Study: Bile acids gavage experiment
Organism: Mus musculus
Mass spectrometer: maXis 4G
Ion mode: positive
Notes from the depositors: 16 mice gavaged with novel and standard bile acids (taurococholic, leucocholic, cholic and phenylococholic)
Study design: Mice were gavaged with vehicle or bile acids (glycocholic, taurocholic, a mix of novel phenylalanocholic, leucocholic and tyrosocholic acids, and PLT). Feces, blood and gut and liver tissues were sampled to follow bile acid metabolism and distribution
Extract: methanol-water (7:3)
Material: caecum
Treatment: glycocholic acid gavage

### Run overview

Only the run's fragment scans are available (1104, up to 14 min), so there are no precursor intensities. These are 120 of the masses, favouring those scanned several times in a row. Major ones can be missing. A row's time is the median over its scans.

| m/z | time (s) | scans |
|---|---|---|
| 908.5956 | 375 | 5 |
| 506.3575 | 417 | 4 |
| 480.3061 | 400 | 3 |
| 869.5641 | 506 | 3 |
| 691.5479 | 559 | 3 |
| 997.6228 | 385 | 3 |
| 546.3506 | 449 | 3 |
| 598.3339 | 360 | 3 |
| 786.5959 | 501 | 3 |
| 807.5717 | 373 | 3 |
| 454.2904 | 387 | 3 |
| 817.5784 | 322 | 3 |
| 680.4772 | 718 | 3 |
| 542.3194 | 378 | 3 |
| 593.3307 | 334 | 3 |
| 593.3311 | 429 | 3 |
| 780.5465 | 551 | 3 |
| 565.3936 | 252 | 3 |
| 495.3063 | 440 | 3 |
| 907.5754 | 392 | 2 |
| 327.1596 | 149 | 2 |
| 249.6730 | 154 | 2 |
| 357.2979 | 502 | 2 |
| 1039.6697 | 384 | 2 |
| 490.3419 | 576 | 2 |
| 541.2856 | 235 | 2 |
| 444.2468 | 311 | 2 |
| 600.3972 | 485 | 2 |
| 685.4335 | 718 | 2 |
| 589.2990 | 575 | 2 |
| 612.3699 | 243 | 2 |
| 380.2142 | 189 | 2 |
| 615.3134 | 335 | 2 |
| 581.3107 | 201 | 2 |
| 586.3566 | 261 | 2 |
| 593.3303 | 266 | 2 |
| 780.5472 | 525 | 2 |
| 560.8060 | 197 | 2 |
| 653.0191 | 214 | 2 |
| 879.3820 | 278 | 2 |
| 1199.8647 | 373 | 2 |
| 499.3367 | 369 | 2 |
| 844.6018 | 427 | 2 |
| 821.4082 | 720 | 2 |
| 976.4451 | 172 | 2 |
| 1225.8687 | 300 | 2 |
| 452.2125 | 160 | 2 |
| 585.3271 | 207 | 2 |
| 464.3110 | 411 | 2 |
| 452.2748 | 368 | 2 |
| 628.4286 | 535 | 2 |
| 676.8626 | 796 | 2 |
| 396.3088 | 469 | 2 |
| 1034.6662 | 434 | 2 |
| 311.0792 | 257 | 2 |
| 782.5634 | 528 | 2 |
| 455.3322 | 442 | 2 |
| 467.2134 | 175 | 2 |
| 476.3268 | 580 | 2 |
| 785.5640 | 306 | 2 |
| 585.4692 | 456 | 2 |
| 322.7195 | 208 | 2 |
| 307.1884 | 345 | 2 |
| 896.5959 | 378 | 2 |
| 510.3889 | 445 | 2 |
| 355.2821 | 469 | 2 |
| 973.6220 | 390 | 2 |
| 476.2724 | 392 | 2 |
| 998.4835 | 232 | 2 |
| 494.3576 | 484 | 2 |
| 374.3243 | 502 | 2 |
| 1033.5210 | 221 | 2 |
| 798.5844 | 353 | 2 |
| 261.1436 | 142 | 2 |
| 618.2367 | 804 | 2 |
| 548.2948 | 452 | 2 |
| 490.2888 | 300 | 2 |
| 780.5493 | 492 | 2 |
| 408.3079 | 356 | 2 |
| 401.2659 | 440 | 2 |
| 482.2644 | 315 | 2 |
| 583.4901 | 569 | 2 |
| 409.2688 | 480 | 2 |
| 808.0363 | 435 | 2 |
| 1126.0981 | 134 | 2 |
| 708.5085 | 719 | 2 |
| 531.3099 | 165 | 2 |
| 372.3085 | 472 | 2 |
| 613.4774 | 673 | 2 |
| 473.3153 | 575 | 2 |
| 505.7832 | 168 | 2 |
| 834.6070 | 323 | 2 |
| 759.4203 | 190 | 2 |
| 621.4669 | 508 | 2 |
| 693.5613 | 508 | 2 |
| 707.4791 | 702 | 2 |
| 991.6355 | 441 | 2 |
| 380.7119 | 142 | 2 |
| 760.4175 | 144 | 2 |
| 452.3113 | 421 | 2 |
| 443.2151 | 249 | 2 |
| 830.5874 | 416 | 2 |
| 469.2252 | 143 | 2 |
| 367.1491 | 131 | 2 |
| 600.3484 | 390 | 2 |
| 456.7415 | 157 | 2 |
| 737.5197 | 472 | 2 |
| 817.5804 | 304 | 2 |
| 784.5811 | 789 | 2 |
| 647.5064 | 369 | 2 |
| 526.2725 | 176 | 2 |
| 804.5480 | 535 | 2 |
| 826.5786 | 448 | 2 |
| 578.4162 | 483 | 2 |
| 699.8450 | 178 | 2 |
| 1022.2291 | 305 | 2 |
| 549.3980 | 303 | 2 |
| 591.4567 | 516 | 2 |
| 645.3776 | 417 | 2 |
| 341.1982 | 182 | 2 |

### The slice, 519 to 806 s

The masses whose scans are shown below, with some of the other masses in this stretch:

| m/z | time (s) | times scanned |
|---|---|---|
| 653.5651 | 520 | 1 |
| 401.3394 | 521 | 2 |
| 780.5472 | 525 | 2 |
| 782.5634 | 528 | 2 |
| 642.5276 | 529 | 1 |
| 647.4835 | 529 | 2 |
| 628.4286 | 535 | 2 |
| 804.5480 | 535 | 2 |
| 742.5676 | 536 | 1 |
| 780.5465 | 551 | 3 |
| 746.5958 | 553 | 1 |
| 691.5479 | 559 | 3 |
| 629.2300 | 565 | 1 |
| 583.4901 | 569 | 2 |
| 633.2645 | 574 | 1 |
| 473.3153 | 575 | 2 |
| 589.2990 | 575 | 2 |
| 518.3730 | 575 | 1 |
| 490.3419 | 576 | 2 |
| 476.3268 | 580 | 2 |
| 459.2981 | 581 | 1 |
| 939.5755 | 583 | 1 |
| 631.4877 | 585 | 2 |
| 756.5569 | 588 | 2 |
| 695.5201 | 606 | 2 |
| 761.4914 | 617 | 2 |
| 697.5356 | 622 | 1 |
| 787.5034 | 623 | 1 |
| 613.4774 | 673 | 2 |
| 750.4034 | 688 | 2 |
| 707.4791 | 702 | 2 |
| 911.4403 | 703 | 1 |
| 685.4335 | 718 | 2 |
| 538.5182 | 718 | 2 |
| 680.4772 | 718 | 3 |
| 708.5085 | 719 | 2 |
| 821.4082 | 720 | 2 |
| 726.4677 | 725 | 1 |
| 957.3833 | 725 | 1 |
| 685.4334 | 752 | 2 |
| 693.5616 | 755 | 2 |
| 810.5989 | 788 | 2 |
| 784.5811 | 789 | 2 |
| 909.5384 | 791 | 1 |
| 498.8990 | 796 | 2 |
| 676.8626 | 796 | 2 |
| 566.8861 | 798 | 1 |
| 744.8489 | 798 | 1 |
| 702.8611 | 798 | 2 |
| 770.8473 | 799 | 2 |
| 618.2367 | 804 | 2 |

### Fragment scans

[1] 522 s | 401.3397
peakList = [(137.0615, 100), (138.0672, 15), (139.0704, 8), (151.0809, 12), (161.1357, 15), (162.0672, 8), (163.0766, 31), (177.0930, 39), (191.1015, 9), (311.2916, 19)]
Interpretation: Tentative composition C27H45O2+. A better scan would help confirm this. Much of the strong signal is not assigned to this ion.

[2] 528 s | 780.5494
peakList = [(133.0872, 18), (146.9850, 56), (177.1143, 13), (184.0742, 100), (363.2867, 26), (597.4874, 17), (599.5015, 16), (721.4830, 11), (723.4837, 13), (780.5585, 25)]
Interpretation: Ion C44H79NO8P+, likely [M+H]+ of C44H78NO8P; structure open. Likely class: Glycerophospholipids.
Peak assignments:
146.9850: C4H4O4P+
184.0742: C5H15NO4P+
599.5015: C39H67O4+
721.4830: C41H70O8P+
723.4837: C40H70NO8P+•
780.5585: C44H79NO8P+ precursor

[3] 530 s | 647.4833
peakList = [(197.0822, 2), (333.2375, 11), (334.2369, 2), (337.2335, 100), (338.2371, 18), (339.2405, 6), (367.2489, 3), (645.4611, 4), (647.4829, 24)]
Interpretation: Tentative composition C37H68NaO7+. Another ion of the same compound would help confirm this.

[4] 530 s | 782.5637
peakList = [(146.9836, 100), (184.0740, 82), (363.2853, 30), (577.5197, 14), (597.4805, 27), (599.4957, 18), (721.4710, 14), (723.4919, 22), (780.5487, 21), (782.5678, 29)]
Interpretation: Probably PC 34:1, C42H82NO8P, as [M+Na]+.
Peak assignments:
146.9836: C4H4O4P+
723.4919: C39H73NaO8P+
782.5678: C42H82NNaO8P+ precursor

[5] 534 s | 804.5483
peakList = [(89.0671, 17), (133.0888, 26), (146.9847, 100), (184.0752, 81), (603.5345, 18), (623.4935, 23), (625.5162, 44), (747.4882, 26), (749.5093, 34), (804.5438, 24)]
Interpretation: Ion C46H79NO8P+, likely [M+H]+ of C46H78NO8P; structure open. A better scan would help confirm this.
Peak assignments:
146.9847: C4H4O4P+
184.0752: C12H10NO+
603.5345: C39H71O4+
749.5093: C43H74O8P+

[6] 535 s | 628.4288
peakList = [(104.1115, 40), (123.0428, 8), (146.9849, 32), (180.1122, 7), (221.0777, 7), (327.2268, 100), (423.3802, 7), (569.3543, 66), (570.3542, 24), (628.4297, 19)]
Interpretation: The ion is C32H64NNaO7P+.

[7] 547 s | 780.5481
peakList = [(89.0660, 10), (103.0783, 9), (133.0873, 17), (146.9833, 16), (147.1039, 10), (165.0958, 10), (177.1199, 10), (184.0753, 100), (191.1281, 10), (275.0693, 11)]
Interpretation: Ion C44H79NO8P+, likely [M+H]+ of C44H78NO8P; structure open. Likely class: Glycerophospholipids.
Peak assignments:
147.1039: C10H13N+•
184.0753: C12H10NO+
191.1281: C9H19O4+
275.0693: C11H16O6P+

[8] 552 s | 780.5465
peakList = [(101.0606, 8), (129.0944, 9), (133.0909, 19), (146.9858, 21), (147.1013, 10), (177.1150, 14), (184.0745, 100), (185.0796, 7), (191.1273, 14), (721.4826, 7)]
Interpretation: Tentative composition C44H79NO8P+.
Peak assignments:
101.0606: C5H9O2+
147.1013: C7H15O3+
184.0745: C5H15NO4P+
191.1273: C9H19O4+
721.4826: C41H70O8P+

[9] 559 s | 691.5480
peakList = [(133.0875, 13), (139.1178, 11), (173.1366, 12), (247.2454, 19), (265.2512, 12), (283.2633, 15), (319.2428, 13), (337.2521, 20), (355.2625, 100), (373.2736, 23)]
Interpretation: Tentative composition C42H75O7+.
Peak assignments:
283.2633: C18H35O2+
319.2428: C24H31+
337.2521: C24H33O+
355.2625: C24H35O2+
373.2736: C24H37O3+

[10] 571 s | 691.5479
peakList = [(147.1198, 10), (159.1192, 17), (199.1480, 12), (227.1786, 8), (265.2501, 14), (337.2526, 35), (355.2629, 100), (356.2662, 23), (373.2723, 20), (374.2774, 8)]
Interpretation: Tentative composition C42H75O7+. A better scan would help confirm this.
Peak assignments:
199.1480: C15H19+
337.2526: C24H33O+
355.2629: C24H35O2+

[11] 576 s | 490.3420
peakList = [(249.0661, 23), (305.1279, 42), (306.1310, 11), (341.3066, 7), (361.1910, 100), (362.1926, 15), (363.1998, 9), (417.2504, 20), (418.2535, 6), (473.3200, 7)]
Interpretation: Tentative composition C29H49NO3P+. A better scan would help confirm this.

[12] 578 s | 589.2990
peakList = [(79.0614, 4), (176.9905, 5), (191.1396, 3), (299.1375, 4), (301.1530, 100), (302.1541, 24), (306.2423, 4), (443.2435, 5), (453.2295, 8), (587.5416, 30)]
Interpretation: Ion C33H41N4O6+, likely [M+H]+ of C33H40N4O6; structure open. Likely class: Tetrapyrroles and derivatives. A better scan would help confirm this.
Peak assignments:
301.1530: C14H23NO6+•
Candidates for C33H40N4O6 [M+H]+, with the chance of each:
CCC1=C(C)C(=Cc2[nH]c(Cc3[nH]c(C=C4NC(=O)C(C)=C4CC)c(C)c3CCC(=O)O)c(CCC(=O)O)c2C)NC1=O: 27%
CCC1=C(C)C(=O)N=C1Cc1[nH]c(Cc2[nH]c(CC3=NC(=O)C(C)=C3CC)c(C)c2CCC(=O)O)c(CCC(=O)O)c1C: 7%
CCC1=C(C)C(=Cc2[nH]c(Cc3[nH]c(C=C4NC(=O)C(CC)=C4C)c(C)c3CCC(=O)O)c(CCC(=O)O)c2C)NC1=O: 3%
none of these: 63%

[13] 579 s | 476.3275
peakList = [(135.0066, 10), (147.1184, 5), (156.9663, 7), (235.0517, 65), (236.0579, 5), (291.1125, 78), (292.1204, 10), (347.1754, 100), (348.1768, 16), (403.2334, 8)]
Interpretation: Tentative composition C28H47NO3P+. A better scan would help confirm this.

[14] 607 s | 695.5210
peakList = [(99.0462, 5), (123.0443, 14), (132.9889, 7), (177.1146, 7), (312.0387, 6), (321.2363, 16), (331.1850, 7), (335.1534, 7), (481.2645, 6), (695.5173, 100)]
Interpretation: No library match. No formula scored well. Low-mass fragments fit 123.0443 C7H7O2+.

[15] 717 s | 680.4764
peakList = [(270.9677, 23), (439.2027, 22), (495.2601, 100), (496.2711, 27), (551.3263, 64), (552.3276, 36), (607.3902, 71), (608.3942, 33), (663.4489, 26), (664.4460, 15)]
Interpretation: Tentative composition C42H67NO4P+. A better scan would help confirm this.

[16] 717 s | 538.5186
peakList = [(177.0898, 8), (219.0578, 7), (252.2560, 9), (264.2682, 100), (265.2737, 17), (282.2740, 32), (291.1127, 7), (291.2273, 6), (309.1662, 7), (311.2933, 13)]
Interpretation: Tentatively the lipid Cer 34:1;O2 (C34H67NO3, [M+H]+).
Peak assignments:
264.2682: C18H34N+

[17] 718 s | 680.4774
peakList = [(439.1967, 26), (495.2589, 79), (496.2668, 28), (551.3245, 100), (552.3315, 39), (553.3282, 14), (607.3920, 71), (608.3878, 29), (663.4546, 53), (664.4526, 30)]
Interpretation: Tentative composition C42H67NO4P+. A better scan would help confirm this.

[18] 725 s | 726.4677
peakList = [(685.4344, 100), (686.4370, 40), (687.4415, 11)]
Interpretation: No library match. Candidate ion formulas, none certain: C39H69NO9P+, score 0.10.

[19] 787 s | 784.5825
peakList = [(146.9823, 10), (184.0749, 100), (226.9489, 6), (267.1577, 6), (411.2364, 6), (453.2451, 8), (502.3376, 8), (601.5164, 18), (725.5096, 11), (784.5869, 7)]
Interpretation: Tentative composition C44H83NO8P+.

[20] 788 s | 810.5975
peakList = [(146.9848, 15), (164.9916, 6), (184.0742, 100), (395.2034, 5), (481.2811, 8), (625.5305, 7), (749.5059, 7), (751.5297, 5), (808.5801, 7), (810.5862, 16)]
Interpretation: Ion C46H85NO8P+, likely [M+H]+ of C46H84NO8P; structure open.
Peak assignments:
146.9848: C4H4O4P+
184.0742: C5H15NO4P+
625.5305: C38H74O4P+
751.5297: C43H76O8P+

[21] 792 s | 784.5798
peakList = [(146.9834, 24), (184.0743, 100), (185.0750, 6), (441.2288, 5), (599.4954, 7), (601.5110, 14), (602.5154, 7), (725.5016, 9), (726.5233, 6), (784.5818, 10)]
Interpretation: Lipid PC 36:3 (C44H82NO8P, [M+H]+); chains and positions are not fixed.
Peak assignments:
146.9834: C4H4O4P+
184.0743: C5H15NO4P+
602.5154: C38H68NO4+

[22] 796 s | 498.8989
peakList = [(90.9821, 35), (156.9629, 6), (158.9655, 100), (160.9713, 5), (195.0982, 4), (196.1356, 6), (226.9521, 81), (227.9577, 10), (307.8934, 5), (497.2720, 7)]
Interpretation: Likely salt cluster ion.

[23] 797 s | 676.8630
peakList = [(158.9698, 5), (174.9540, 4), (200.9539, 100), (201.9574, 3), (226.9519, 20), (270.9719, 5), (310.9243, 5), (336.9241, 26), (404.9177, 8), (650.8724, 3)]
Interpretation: Likely inorganic or metal-containing ion.

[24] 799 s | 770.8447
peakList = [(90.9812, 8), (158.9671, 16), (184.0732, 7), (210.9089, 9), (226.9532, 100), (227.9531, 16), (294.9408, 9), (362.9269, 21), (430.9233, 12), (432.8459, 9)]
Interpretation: Reads as salt cluster ion (C11H7O18F6Na10+).

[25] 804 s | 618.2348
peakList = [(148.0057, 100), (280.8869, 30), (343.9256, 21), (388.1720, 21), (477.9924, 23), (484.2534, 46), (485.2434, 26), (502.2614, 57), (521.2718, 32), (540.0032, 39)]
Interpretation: The ion is C26H45NNaO10S2+. Likely class: Steroids and steroid derivatives.
Peak assignments:
148.0057: C4H6NO3S+
485.2434: C21H41O10S+
502.2614: C22H41NNaO10+
521.2718: C26H42NaO9+
Candidates for C26H45NO10S2 [M+Na]+, with the chance of each:
CC(CCC(=O)NCCS(=O)(=O)O)C1CCC2C3C(OS(=O)(=O)O)CC4CC(O)CCC4(C)C3CC(O)C12C: 6%
3-Sulfocholyltaurine, CC(CCC(=O)NCCS(=O)(=O)O)C1CCC2C3C(O)CC4CC(OS(=O)(=O)O)CCC4(C)C3CC(O)C12C: 5%
none of these: 89%

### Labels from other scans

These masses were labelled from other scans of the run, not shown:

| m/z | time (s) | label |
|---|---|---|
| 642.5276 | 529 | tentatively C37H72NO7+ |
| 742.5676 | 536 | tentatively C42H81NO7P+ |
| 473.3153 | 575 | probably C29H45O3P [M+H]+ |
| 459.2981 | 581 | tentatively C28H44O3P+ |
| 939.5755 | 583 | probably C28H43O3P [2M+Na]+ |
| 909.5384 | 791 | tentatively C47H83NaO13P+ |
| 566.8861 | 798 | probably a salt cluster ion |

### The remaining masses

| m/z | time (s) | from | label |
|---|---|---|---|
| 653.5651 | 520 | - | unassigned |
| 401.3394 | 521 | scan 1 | tentatively C27H45O2+ (the spectrum may be mixed) |
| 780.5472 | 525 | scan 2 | probably C44H78NO8P [M+H]+ |
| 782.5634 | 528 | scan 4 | likely PC 34:1, C42H82NO8P [M+Na]+ |
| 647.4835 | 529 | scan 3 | tentatively C37H68NaO7+ |
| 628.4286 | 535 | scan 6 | probably C32H64NNaO7P+ |
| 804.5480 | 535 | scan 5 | probably C46H78NO8P [M+H]+ |
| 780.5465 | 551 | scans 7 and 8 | probably C44H78NO8P [M+H]+ |
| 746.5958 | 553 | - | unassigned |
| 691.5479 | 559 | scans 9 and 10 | tentatively C42H75O7+ |
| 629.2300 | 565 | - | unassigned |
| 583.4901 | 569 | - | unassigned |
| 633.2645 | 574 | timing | probably [M+2Na-H]+ of the molecule that gives 589.2990 (C33H40N4O6) |
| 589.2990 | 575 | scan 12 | probably C33H40N4O6 [M+H]+ |
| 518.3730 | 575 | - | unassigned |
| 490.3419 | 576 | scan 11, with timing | probably [M+NH4]+ of the molecule that gives 473.3153 (C29H45O3P) |
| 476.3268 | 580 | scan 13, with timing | probably [M+NH4]+ of the molecule that gives 939.5755 (C28H43O3P) |
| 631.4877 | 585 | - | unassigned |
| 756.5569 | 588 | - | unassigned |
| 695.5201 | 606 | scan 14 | unassigned |
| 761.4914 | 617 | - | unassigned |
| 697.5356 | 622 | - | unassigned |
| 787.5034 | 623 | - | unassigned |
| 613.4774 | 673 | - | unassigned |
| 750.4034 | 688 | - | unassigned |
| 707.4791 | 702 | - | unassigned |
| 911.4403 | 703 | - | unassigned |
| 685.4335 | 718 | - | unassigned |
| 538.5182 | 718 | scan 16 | tentatively Cer 34:1;O2, C34H67NO3 [M+H]+ |
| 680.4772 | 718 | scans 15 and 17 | tentatively C42H67NO4P+ |
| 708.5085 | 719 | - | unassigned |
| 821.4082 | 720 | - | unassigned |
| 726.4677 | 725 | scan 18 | unassigned |
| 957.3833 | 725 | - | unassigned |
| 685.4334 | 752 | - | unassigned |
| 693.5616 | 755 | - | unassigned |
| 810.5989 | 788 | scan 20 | probably C46H84NO8P [M+H]+ |
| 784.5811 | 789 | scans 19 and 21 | PC 36:3, C44H82NO8P [M+H]+ |
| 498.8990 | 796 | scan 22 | probably a salt cluster ion |
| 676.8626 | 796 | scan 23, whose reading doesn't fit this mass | unassigned |
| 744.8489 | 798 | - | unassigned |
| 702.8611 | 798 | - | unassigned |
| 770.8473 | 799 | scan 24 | probably a salt cluster ion |
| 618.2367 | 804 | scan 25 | C26H45NNaO10S2+ |

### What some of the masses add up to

- At 575 s, 2 masses probably come from one molecule, C29H45O3P: 473.3153 [M+H]+ and 490.3419 [M+NH4]+.
- At 575 s, 2 masses probably come from one molecule, C33H40N4O6: 589.2990 [M+H]+ and 633.2645 [M+2Na-H]+.
- At 583 s, 2 masses probably come from one molecule, C28H43O3P: 939.5755 [2M+Na]+ and 476.3268 [M+NH4]+.